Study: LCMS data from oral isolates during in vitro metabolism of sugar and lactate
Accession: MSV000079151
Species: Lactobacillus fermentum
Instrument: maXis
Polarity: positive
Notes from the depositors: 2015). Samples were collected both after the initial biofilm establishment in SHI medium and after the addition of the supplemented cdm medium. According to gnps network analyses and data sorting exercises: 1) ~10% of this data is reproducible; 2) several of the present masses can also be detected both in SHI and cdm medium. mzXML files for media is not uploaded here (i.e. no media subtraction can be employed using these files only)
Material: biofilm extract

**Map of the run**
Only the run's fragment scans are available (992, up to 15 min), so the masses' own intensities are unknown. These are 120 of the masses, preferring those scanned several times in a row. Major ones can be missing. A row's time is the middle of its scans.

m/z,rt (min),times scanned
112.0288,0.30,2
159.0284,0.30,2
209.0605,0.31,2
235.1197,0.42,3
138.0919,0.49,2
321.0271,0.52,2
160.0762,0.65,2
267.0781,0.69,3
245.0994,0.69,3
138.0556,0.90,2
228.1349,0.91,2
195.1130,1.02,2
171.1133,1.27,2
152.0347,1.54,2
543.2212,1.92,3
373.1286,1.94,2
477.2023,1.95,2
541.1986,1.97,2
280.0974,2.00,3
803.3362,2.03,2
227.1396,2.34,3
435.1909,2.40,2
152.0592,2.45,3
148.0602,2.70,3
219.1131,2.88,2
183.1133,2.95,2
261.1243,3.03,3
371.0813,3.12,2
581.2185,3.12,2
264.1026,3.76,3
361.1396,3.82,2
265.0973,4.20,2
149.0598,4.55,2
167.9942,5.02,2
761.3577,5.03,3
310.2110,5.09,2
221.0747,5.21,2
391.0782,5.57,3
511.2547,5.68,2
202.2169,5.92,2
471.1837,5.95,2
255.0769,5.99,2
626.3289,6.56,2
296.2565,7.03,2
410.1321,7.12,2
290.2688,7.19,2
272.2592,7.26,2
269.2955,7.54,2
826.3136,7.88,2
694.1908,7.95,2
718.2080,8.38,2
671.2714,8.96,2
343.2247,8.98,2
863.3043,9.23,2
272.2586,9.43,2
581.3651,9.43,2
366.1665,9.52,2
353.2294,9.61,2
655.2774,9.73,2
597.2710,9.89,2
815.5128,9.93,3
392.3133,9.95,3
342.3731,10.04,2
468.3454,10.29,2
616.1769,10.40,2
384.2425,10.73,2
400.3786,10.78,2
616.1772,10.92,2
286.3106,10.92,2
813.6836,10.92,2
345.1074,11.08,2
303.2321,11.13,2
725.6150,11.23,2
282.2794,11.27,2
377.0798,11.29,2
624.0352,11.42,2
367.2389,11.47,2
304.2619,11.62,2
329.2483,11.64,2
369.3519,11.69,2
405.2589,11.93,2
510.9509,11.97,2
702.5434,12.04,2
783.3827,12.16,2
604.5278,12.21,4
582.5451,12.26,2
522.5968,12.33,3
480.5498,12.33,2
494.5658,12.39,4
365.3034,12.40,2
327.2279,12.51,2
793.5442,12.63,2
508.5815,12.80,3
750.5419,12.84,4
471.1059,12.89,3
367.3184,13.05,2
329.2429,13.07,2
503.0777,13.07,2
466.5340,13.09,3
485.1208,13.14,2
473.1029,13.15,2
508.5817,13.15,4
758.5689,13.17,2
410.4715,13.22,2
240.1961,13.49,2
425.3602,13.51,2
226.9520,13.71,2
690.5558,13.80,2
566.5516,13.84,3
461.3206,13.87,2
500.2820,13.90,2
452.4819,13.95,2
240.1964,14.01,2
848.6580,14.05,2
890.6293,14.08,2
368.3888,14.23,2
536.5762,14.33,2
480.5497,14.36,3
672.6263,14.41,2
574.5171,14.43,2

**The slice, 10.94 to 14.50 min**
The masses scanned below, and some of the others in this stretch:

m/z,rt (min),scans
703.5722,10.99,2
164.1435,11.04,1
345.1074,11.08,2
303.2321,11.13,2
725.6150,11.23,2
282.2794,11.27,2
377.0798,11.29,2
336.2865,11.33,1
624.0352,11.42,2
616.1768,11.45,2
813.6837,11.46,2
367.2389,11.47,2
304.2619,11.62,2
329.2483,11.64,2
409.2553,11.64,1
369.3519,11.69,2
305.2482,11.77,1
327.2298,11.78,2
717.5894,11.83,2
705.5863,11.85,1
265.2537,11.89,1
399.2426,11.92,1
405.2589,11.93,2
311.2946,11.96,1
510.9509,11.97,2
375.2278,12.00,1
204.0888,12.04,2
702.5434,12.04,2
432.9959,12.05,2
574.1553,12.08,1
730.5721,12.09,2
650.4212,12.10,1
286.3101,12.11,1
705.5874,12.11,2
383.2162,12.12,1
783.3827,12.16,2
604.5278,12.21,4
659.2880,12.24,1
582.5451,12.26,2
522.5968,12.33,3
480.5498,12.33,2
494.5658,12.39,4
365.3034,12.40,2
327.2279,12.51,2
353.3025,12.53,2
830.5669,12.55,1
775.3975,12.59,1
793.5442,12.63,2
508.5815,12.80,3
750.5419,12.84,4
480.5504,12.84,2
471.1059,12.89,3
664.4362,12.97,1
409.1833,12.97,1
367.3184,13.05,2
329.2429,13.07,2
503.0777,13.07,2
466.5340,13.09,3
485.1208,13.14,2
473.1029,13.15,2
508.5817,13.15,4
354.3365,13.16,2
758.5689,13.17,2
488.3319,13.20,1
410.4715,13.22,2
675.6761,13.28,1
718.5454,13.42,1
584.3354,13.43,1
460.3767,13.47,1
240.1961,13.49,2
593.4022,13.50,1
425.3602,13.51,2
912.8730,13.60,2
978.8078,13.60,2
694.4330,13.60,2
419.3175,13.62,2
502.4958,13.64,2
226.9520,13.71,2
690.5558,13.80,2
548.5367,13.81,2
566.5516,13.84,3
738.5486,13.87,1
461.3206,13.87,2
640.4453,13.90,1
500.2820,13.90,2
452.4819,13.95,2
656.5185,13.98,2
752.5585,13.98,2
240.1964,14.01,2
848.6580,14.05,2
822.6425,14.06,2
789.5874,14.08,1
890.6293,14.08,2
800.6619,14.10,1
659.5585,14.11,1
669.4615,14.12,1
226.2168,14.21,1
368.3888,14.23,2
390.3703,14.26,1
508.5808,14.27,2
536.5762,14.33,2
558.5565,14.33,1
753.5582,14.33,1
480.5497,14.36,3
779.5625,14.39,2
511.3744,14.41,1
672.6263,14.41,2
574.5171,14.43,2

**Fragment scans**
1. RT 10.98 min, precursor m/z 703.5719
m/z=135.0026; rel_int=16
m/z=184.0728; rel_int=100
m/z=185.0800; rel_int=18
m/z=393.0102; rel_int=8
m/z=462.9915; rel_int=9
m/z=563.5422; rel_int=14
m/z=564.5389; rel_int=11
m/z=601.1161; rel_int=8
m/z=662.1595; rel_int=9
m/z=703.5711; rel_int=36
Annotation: Tentatively the lipid SM 34:1;O2 (C39H79N2O6P, [M+H]+). (p = 0.56).
Fragment ions: 184.0728 C5H15NO4P+; 703.5711 C39H80N2O6P+ (precursor)

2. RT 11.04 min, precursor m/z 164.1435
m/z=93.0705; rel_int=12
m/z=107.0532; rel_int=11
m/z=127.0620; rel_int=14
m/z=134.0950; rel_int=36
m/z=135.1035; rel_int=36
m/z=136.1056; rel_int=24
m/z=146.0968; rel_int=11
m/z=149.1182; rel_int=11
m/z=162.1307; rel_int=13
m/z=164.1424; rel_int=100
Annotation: C11H18N+; most likely C11H17N as [M+H]+. No structure assigned.

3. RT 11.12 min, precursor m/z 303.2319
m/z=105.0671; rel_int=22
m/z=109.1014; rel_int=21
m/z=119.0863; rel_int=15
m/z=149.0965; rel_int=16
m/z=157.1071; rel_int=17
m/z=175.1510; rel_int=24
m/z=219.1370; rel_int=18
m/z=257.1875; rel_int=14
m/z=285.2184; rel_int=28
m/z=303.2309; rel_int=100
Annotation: Ion formula C20H31O2+; adduct and structure open. (p = 0.97).
Fragment ions: 109.1014 C8H13+; 119.0863 C9H11+; 149.0965 C10H13O+; 219.1370 C14H19O2+; 257.1875 C18H25O+; 285.2184 C20H29O+; 303.2309 C20H31O2+ (precursor)

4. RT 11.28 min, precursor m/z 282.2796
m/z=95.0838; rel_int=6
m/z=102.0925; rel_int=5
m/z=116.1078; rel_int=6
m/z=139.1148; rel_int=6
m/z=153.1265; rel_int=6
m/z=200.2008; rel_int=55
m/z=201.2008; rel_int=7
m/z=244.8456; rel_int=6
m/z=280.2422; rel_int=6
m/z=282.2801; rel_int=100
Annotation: C18H36NO+; most likely C18H35NO as [M+H]+. No structure assigned. (p = 0.91).
Fragment ions: 95.0838 C7H11+; 102.0925 C5H12NO+; 116.1078 C6H14NO+; 153.1265 C10H17O+; 200.2008 C12H26NO+; 282.2801 C18H36NO+ (precursor)

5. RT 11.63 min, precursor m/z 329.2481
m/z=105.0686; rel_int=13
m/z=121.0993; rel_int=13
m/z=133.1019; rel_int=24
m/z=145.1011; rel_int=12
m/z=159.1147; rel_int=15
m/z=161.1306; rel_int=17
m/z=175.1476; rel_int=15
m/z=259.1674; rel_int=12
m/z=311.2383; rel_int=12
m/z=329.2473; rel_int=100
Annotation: Ion formula C22H33O2+; adduct and structure open. (p = 1.00).
Fragment ions: 105.0686 C8H9+; 121.0993 C9H13+; 133.1019 C10H13+; 145.1011 C11H13+; 159.1147 C12H15+; 161.1306 C12H17+; 175.1476 C13H19+; 259.1674 C17H23O2+; 311.2383 C22H31O+; 329.2473 C22H33O2+ (precursor)

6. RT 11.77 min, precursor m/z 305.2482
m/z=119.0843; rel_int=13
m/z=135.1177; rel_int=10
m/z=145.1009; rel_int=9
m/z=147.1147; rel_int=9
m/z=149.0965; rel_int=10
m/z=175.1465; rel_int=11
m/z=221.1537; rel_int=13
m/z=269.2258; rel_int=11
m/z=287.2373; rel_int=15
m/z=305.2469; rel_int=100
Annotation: Level 3: C20H32O2 | [M+H]+ | FA 20:4 or isomer. Belongs to fatty acid.
Fragment ions: 119.0843 C9H11+; 135.1177 C10H15+; 147.1147 C11H15+; 149.0965 C10H13O+; 175.1465 C13H19+; 221.1537 C14H21O2+; 269.2258 C20H29+; 287.2373 C20H31O+; 305.2469 C20H33O2+ (precursor)

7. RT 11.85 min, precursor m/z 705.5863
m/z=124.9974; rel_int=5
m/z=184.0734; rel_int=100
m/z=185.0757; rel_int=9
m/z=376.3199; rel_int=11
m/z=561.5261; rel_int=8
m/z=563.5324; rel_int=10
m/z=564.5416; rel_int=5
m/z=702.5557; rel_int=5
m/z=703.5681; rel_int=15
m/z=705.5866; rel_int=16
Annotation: Tentatively the lipid SM 34:0;O2 (C39H81N2O6P, [M+H]+). This scan alone may not settle the call. (p = 0.64).
Fragment ions: 124.9974 C4HN2O3+; 376.3199 C24H42NO2+; 705.5866 C39H82N2O6P+ (precursor)

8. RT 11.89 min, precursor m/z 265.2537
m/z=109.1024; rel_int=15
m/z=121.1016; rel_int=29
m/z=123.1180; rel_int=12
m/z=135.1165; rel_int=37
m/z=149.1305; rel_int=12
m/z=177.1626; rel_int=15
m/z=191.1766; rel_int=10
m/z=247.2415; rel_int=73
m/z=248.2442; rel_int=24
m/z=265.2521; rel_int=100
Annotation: Ion formula C18H33O+; adduct and structure open. (p = 1.00).
Fragment ions: 109.1024 C8H13+; 121.1016 C9H13+; 123.1180 C9H15+; 135.1165 C10H15+; 149.1305 C11H17+; 177.1626 C13H21+; 247.2415 C18H31+; 265.2521 C18H33O+ (precursor)

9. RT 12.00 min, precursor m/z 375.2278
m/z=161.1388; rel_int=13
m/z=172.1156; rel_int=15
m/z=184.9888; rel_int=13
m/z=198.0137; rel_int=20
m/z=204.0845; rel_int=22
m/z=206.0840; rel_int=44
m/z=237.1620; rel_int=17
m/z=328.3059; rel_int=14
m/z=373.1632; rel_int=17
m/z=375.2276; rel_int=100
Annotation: Fragments with one fitting formula: 161.1388 C6H17N4O+. Formula: undetermined. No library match.

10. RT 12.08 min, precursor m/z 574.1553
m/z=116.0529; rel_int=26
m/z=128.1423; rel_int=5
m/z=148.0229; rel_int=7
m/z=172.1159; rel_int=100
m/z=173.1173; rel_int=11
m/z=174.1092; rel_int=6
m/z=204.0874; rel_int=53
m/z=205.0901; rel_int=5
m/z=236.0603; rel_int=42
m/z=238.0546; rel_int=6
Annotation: Tentative formulas, best first: C31H28NO8S+, score 0.13; C19H32N3O15S+, score 0.08. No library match.

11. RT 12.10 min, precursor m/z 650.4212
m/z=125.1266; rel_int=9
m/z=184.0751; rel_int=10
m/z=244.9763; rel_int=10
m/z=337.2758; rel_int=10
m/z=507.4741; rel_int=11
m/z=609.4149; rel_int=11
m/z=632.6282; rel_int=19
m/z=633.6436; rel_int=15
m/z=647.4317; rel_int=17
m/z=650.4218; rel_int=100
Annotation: Lipid: PC O-28:7 (C36H60NO7P, [M+H]+).

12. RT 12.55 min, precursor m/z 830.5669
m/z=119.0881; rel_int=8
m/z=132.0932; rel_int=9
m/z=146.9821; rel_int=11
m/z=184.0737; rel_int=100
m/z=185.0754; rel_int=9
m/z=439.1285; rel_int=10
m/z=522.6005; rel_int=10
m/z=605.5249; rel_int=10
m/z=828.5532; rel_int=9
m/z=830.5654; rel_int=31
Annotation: Probably PC 40:7;O, C48H82NO9P, as [M+H-H2O]+. (p = 0.75).
Fragment ions: 146.9821 C4H4O4P+; 830.5654 C48H81NO8P+ (precursor)

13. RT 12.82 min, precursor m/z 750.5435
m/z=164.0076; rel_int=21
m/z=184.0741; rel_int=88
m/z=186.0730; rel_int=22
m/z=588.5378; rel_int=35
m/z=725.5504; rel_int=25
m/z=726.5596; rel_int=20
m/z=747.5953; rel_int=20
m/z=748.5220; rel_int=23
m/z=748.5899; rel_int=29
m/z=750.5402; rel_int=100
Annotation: Tentative composition C41H78NNaO7P+. This ion alone may not settle the call. (p = 0.79).
Fragment ions: 164.0076 C2H8NNaO4P+; 186.0730 C6H13NNaO4+; 750.5402 C41H78NNaO7P+ (precursor)

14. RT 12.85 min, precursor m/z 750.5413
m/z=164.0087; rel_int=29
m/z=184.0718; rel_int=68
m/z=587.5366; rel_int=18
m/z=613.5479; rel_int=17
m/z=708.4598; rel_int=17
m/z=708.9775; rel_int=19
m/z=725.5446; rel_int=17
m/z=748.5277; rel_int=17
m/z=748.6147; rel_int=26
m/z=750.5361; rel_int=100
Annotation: Tentative composition C41H78NNaO7P+. This ion alone may not settle the call. (p = 0.76)

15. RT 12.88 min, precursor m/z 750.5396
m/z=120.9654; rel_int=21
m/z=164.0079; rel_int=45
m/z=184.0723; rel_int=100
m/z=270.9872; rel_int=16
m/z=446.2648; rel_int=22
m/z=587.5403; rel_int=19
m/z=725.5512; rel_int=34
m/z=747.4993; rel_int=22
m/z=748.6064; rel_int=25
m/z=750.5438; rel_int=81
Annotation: Tentative composition C41H78NNaO7P+. This ion alone may not settle the call.

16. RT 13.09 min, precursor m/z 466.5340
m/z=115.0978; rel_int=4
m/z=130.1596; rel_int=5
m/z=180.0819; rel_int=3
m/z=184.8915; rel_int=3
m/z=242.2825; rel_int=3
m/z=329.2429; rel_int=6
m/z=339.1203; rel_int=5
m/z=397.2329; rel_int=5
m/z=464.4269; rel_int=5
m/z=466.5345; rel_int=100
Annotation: Tentative composition C32H68N+. This scan alone may not settle the call.

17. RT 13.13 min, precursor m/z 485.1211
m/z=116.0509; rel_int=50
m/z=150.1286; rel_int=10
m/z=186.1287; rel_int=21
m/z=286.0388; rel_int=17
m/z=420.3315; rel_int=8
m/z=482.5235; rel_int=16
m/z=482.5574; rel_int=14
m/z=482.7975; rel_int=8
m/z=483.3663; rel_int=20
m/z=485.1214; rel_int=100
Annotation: Fragments with one fitting formula: 150.1286 C10H16N+. Formula: undetermined. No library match.

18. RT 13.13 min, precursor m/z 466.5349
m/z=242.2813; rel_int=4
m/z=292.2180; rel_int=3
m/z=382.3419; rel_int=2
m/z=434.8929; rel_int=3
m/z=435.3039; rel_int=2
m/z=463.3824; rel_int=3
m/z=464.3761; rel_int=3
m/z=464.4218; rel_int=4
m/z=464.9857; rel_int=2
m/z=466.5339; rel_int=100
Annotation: Tentative composition C32H68N+. This scan alone may not settle the call.

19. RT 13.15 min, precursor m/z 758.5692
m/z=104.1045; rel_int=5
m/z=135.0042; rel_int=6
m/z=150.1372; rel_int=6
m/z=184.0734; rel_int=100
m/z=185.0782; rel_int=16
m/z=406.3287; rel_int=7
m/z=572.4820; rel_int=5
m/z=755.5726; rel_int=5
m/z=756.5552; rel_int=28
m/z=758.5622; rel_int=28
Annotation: Probably PC 34:2, C42H80NO8P, as [M+H]+. (p = 0.75).
Fragment ions: 406.3287 C25H44NO3+

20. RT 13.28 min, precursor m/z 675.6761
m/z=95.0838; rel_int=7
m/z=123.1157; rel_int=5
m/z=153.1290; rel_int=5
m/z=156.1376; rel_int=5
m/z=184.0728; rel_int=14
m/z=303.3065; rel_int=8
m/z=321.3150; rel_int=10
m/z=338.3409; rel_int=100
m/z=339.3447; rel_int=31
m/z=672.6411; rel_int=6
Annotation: Probably FA 22:1 amide, C22H43NO, as [2M+H]+. This ion alone may not settle the call. (p = 0.83).
Fragment ions: 95.0838 C7H11+; 123.1157 C9H15+; 156.1376 C9H18NO+; 303.3065 C22H39+; 321.3150 C22H41O+; 338.3409 C22H44NO+

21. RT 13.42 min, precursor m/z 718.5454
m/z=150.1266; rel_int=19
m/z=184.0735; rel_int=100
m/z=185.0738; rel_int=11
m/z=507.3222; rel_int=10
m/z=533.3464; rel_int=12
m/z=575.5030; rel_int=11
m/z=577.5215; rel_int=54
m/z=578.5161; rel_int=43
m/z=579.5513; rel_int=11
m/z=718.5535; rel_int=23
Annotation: Tentative composition C39H77NO8P+. (p = 0.88). Likely class: Glycerophospholipids.
Fragment ions: 150.1266 C10H16N+; 575.5030 C37H67O4+; 577.5215 C37H69O4+; 578.5161 C36H68NO4+

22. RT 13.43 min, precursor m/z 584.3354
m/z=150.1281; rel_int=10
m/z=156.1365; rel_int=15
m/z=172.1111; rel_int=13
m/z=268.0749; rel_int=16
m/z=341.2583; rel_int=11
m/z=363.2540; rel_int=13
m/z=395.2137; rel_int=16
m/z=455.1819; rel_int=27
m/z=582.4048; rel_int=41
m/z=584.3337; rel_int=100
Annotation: Fragments with one fitting formula: 150.1281 C10H16N+. Formula: undetermined. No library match.

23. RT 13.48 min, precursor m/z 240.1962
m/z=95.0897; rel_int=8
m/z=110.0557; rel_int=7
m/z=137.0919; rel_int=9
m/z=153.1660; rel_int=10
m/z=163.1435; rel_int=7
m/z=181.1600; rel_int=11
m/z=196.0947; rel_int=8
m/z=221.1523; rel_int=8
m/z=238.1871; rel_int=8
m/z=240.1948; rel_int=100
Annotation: Tentative composition C14H26NO2+. This scan alone may not settle the call.

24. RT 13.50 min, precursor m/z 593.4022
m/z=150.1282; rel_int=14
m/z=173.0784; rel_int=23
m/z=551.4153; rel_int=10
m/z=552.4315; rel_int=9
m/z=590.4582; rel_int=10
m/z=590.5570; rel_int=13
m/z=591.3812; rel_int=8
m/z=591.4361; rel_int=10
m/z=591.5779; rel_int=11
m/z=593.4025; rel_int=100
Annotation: Fragments with one fitting formula: 150.1282 C10H16N+. Formula: undetermined. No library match.

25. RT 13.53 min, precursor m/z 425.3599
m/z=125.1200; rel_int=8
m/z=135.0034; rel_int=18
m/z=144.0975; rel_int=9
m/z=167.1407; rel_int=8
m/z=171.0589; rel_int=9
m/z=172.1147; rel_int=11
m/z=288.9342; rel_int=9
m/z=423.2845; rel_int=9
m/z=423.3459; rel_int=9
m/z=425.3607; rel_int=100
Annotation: Formula: undetermined. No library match.

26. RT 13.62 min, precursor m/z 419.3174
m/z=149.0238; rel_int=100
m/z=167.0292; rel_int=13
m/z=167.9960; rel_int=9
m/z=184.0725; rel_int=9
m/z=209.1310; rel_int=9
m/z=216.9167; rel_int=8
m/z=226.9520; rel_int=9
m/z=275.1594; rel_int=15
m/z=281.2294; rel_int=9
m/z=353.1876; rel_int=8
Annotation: Tentative composition C26H43O4+. (p = 0.67). Likely class: Benzene and substituted derivatives.
Fragment ions: 149.0238 C8H5O3+; 209.1310 C16H17+

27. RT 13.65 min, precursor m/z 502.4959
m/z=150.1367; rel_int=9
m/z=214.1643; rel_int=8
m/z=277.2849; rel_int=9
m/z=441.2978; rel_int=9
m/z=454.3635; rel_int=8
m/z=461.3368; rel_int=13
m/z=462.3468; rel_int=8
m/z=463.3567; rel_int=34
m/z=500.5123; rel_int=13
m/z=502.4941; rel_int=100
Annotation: Tentative composition C32H65NNaO+. This ion alone may not settle the call.

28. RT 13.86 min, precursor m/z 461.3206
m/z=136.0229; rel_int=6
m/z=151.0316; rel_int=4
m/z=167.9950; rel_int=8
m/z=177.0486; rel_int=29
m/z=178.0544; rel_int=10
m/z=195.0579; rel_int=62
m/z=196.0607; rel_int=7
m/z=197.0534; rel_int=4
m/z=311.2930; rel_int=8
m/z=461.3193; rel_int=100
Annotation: C27H45N2O2S+; most likely C27H44N2O2S as [M+H]+. No structure assigned. (p = 0.86). Likely class: Benzothiazoles.
Candidates for C27H44N2O2S [M+H]+, with the chance of each: CCCCCCCCCCCCCCCCCC(=O)OCCNc1nc2ccccc2s1 (in silico) 0.14; none of these 0.86
Fragment ions: 136.0229 C7H6NS+; 151.0316 C7H7N2S+; 177.0486 C9H9N2S+; 195.0579 C9H11N2OS+; 311.2930 C20H39O2+; 461.3193 C27H45N2O2S+ (precursor)

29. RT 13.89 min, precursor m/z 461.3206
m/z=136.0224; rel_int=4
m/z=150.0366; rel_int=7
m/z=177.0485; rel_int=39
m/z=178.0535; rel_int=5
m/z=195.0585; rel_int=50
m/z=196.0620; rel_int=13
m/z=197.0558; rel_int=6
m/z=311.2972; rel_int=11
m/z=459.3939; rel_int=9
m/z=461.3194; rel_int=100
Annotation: C27H45N2O2S+; most likely C27H44N2O2S as [M+H]+. No structure assigned. (p = 0.86). Likely class: Benzothiazoles.
Candidates for C27H44N2O2S [M+H]+, with the chance of each: CCCCCCCCCCCCCCCCCC(=O)OCCNc1nc2ccccc2s1 (in silico) 0.14; none of these 0.86
Fragment ions: 136.0224 C7H6NS+; 150.0366 C8H8NS+; 177.0485 C9H9N2S+; 195.0585 C9H11N2OS+; 311.2972 C20H39O2+; 461.3194 C27H45N2O2S+ (precursor)

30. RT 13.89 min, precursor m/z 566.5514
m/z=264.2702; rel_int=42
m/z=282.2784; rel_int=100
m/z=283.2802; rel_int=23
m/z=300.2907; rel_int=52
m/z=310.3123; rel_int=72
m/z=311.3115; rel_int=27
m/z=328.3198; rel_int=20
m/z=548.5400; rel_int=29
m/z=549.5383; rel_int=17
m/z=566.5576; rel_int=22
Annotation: The fragments point to ceramide: Cer 18:1;O2/18:0, C36H71NO3, [M+H]+. Double-bond positions are not determined.
Fragment ions: 264.2702 C18H34N+; 282.2784 C18H36NO+; 300.2907 C18H38NO2+; 310.3123 C20H40NO+; 328.3198 C20H42NO2+; 548.5400 C36H70NO2+

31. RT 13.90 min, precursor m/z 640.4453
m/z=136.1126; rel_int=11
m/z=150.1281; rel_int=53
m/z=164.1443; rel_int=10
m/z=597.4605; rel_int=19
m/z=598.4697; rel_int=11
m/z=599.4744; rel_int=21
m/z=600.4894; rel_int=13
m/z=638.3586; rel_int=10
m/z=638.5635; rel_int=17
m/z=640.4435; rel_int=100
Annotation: Fragments with one fitting formula: 164.1443 C11H18N+, 150.1281 C10H16N+, 136.1126 C9H14N+. Formula: undetermined. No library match.

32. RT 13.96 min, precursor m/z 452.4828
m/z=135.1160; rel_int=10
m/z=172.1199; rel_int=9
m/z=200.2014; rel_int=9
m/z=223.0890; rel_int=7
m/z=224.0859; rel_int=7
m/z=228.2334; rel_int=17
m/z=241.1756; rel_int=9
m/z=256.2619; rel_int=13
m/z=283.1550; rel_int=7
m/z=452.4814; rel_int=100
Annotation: Tentative formulas, best first: C30H62NO+, score 0.13. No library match.

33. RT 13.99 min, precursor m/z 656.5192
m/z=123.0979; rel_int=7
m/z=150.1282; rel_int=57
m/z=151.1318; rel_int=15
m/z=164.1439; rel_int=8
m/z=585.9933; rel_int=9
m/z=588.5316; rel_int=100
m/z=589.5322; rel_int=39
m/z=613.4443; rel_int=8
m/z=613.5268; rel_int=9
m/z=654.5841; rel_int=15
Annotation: Fragments with one fitting formula: 164.1439 C11H18N+, 150.1282 C10H16N+. Formula: undetermined. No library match.

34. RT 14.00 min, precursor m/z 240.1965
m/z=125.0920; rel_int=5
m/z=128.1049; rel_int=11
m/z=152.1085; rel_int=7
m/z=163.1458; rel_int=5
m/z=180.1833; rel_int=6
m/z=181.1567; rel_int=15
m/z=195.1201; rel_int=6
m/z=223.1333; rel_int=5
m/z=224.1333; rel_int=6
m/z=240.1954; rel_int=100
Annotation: Tentative composition C14H26NO2+. This scan alone may not settle the call.

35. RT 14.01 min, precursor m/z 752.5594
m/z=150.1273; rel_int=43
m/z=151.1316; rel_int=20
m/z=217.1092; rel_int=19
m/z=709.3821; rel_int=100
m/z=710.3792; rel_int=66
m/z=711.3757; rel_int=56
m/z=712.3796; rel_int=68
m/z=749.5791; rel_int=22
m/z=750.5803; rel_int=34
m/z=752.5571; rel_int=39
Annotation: Tentative composition C41H80NNaO7P+. This ion alone may not settle the call. Much of the strong signal is not assigned to this ion.

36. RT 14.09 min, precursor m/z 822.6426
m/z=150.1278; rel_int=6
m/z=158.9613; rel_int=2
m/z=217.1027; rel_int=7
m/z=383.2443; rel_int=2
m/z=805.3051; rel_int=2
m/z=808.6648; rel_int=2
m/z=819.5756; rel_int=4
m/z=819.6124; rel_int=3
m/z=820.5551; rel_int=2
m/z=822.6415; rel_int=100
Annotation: Tentatively the lipid HexCer 40:1;O3 (C46H89NO9, [M+Na]+). This ion alone may not settle the call. (p = 0.67).
Fragment ions: 150.1278 C10H16N+; 383.2443 C21H35O6+; 822.6415 C46H89NNaO9+ (precursor)

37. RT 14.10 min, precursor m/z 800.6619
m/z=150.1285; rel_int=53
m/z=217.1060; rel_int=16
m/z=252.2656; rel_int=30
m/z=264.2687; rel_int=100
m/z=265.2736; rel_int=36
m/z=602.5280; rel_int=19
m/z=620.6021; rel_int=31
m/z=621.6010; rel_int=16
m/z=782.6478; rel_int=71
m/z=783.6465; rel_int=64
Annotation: Elutes with scan 36, and the two masses fit one molecule, C46H89NO9, as [M+Na]+ there and [M+H]+ here. So this ion is probably C46H90NO9+.
Fragment ions: 150.1285 C10H16N+; 217.1060 C10H17O5+; 252.2656 C17H34N+; 264.2687 C18H34N+; 602.5280 C35H72NO6+; 620.6021 C40H78NO3+; 621.6010 C44H77O+; 782.6478 C46H88NO8+

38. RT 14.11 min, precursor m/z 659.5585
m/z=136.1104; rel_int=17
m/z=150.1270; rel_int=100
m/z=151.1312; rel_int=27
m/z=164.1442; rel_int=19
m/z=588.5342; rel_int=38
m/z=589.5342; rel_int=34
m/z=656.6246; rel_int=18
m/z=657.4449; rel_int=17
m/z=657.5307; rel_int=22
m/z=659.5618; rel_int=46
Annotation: Fragments with one fitting formula: 164.1442 C11H18N+. Formula: undetermined. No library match.

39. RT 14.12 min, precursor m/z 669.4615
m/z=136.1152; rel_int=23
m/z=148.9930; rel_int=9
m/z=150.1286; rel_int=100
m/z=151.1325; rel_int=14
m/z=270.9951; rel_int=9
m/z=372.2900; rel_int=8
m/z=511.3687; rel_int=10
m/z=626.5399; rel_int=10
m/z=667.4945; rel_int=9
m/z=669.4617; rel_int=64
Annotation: Fragments with one fitting formula: 150.1286 C10H16N+. Formula: undetermined. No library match.

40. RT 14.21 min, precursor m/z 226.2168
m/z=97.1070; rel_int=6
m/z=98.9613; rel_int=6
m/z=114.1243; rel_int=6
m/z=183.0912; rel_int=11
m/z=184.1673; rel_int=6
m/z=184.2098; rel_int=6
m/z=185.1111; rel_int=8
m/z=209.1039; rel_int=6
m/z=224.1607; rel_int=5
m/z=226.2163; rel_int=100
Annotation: Tentative composition C14H28NO+. This scan alone may not settle the call.

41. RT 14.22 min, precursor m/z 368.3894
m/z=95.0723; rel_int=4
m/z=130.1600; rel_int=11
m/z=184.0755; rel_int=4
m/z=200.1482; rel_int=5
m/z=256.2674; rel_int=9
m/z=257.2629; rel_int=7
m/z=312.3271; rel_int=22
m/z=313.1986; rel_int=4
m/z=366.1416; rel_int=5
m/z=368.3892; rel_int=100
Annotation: Tentative composition C24H50NO+.

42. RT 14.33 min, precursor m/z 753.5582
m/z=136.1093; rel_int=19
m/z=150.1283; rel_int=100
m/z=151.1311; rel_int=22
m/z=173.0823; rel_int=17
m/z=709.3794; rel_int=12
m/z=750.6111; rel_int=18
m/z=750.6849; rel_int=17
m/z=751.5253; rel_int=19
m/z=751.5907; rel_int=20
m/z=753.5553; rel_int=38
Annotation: Fragments with one fitting formula: 150.1283 C10H16N+. Formula: undetermined. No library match.

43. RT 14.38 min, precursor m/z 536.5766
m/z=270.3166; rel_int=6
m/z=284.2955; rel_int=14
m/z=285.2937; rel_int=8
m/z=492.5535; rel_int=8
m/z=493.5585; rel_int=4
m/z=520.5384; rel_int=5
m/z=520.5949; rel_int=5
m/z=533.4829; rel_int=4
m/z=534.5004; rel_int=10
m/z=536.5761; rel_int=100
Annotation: Tentative composition C36H74NO+. This scan alone may not settle the call.

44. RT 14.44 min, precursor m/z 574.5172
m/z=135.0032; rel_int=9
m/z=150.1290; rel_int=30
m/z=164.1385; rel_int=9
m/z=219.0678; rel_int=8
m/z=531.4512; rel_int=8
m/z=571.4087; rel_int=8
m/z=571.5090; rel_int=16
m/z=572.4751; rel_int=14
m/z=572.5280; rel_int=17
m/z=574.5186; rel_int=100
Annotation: Fragments with one fitting formula: 150.1290 C10H16N+. Formula: undetermined. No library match.

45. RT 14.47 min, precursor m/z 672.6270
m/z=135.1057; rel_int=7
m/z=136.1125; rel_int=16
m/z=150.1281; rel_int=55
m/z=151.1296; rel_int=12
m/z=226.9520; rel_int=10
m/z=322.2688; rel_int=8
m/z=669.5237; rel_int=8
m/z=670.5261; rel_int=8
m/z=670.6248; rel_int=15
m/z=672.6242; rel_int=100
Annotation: Ion formula C42H83NNaO3+; adduct and structure open. This ion alone may not settle the call.

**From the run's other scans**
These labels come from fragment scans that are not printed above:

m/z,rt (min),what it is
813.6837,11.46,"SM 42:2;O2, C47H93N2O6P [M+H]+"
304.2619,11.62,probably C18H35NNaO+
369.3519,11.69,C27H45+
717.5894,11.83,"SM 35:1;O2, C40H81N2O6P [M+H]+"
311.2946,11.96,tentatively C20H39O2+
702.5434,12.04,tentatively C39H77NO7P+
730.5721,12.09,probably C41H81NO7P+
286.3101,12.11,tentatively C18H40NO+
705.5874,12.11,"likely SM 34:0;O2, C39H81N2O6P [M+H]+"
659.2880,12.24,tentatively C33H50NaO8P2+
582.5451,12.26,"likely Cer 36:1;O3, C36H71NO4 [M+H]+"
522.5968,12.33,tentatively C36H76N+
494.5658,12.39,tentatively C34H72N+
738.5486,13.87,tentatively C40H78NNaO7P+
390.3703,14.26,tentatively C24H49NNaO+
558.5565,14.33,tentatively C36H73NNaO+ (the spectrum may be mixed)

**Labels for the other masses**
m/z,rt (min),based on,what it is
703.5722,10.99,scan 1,"tentatively SM 34:1;O2, C39H79N2O6P [M+H]+"
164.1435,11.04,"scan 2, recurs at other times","probably C11H17N [M+H]+ (perhaps background, or a peak's tail)"
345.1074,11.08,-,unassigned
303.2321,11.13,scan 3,C20H31O2+
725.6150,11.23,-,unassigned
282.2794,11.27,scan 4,probably C18H35NO [M+H]+
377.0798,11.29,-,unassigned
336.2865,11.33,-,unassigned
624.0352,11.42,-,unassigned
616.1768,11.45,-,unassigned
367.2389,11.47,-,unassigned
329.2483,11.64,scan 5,C22H33O2+
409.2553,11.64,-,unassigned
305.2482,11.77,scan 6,"tentatively FA 20:4 or an isomer, C20H32O2 [M+H]+"
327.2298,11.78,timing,probably [M+Na]+ of the molecule that gives 305.2482 (tentatively FA 20:4 or an isomer)
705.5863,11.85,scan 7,"tentatively SM 34:0;O2, C39H81N2O6P [M+H]+"
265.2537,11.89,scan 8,C18H33O+
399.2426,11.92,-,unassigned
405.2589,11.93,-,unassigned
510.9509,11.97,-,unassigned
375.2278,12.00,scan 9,unassigned
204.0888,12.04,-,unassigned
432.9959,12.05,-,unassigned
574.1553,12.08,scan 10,unassigned
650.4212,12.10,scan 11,"PC O-28:7, C36H60NO7P [M+H]+"
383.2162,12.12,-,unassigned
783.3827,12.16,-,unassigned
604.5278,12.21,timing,probably [M+Na]+ of the molecule that gives 582.5451 (likely Cer 36:1;O3)
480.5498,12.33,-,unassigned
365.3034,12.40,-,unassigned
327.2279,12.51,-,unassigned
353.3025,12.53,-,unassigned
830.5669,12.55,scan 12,"likely PC 40:7;O, C48H82NO9P [M+H-H2O]+"
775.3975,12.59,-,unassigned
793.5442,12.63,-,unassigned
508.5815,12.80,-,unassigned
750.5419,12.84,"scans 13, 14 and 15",tentatively C41H78NNaO7P+
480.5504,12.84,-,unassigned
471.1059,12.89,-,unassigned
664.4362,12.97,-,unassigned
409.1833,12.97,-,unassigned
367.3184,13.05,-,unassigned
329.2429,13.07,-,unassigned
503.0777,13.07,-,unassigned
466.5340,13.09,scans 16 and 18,tentatively C32H68N+
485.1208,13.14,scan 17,unassigned
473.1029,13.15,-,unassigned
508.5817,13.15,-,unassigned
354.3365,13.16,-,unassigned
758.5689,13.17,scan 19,"likely PC 34:2, C42H80NO8P [M+H]+"
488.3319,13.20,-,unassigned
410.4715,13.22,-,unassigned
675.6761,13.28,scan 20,"likely FA 22:1 amide, C22H43NO [2M+H]+, usually a lab contaminant"
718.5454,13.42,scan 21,tentatively C39H77NO8P+
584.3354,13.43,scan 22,unassigned
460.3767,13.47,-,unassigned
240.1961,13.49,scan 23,tentatively C14H26NO2+
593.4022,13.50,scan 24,unassigned
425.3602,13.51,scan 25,unassigned
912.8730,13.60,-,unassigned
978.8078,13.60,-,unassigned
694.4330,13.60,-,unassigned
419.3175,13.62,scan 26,tentatively C26H43O4+
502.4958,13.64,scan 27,tentatively C32H65NNaO+
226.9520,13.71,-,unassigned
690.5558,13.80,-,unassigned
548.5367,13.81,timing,probably [M+H-H2O]+ of the molecule that gives 566.5516 (Cer 18:1;O2/18:0)
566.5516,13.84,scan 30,"Cer 18:1;O2/18:0, C36H71NO3 [M+H]+"
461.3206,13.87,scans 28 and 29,probably C27H44N2O2S [M+H]+
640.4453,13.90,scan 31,unassigned
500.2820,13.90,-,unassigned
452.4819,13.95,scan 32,unassigned
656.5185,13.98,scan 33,unassigned
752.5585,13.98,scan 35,tentatively C41H80NNaO7P+ (the spectrum may be mixed)
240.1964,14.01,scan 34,tentatively C14H26NO2+
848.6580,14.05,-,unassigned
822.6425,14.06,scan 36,"tentatively HexCer 40:1;O3, C46H89NO9 [M+Na]+"
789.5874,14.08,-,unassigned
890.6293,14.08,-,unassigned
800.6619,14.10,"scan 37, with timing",probably [M+H]+ of the molecule that gives 822.6425 (tentatively HexCer 40:1;O3)
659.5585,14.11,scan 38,unassigned
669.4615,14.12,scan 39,unassigned
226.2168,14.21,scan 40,tentatively C14H28NO+
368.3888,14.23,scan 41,tentatively C24H50NO+
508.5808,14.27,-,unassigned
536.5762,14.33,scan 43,tentatively C36H74NO+
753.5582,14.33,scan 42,unassigned
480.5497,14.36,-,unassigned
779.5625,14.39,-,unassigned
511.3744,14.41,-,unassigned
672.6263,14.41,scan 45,probably C42H83NNaO3+
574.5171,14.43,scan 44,unassigned

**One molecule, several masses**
- At 11.77 min, 2 masses probably come from one molecule, tentatively FA 20:4 or an isomer (C20H32O2): 305.2482 [M+H]+ and 327.2298 [M+Na]+.
- At 12.26 min, 2 masses probably come from one molecule, likely Cer 36:1;O3 (C36H71NO4): 582.5451 [M+H]+ and 604.5278 [M+Na]+.
- At 13.84 min, 2 masses probably come from one molecule, Cer 18:1;O2/18:0 (C36H71NO3): 566.5516 [M+H]+ and 548.5367 [M+H-H2O]+.
- At 14.06 min, 2 masses probably come from one molecule, tentatively HexCer 40:1;O3 (C46H89NO9): 822.6425 [M+Na]+ and 800.6619 [M+H]+.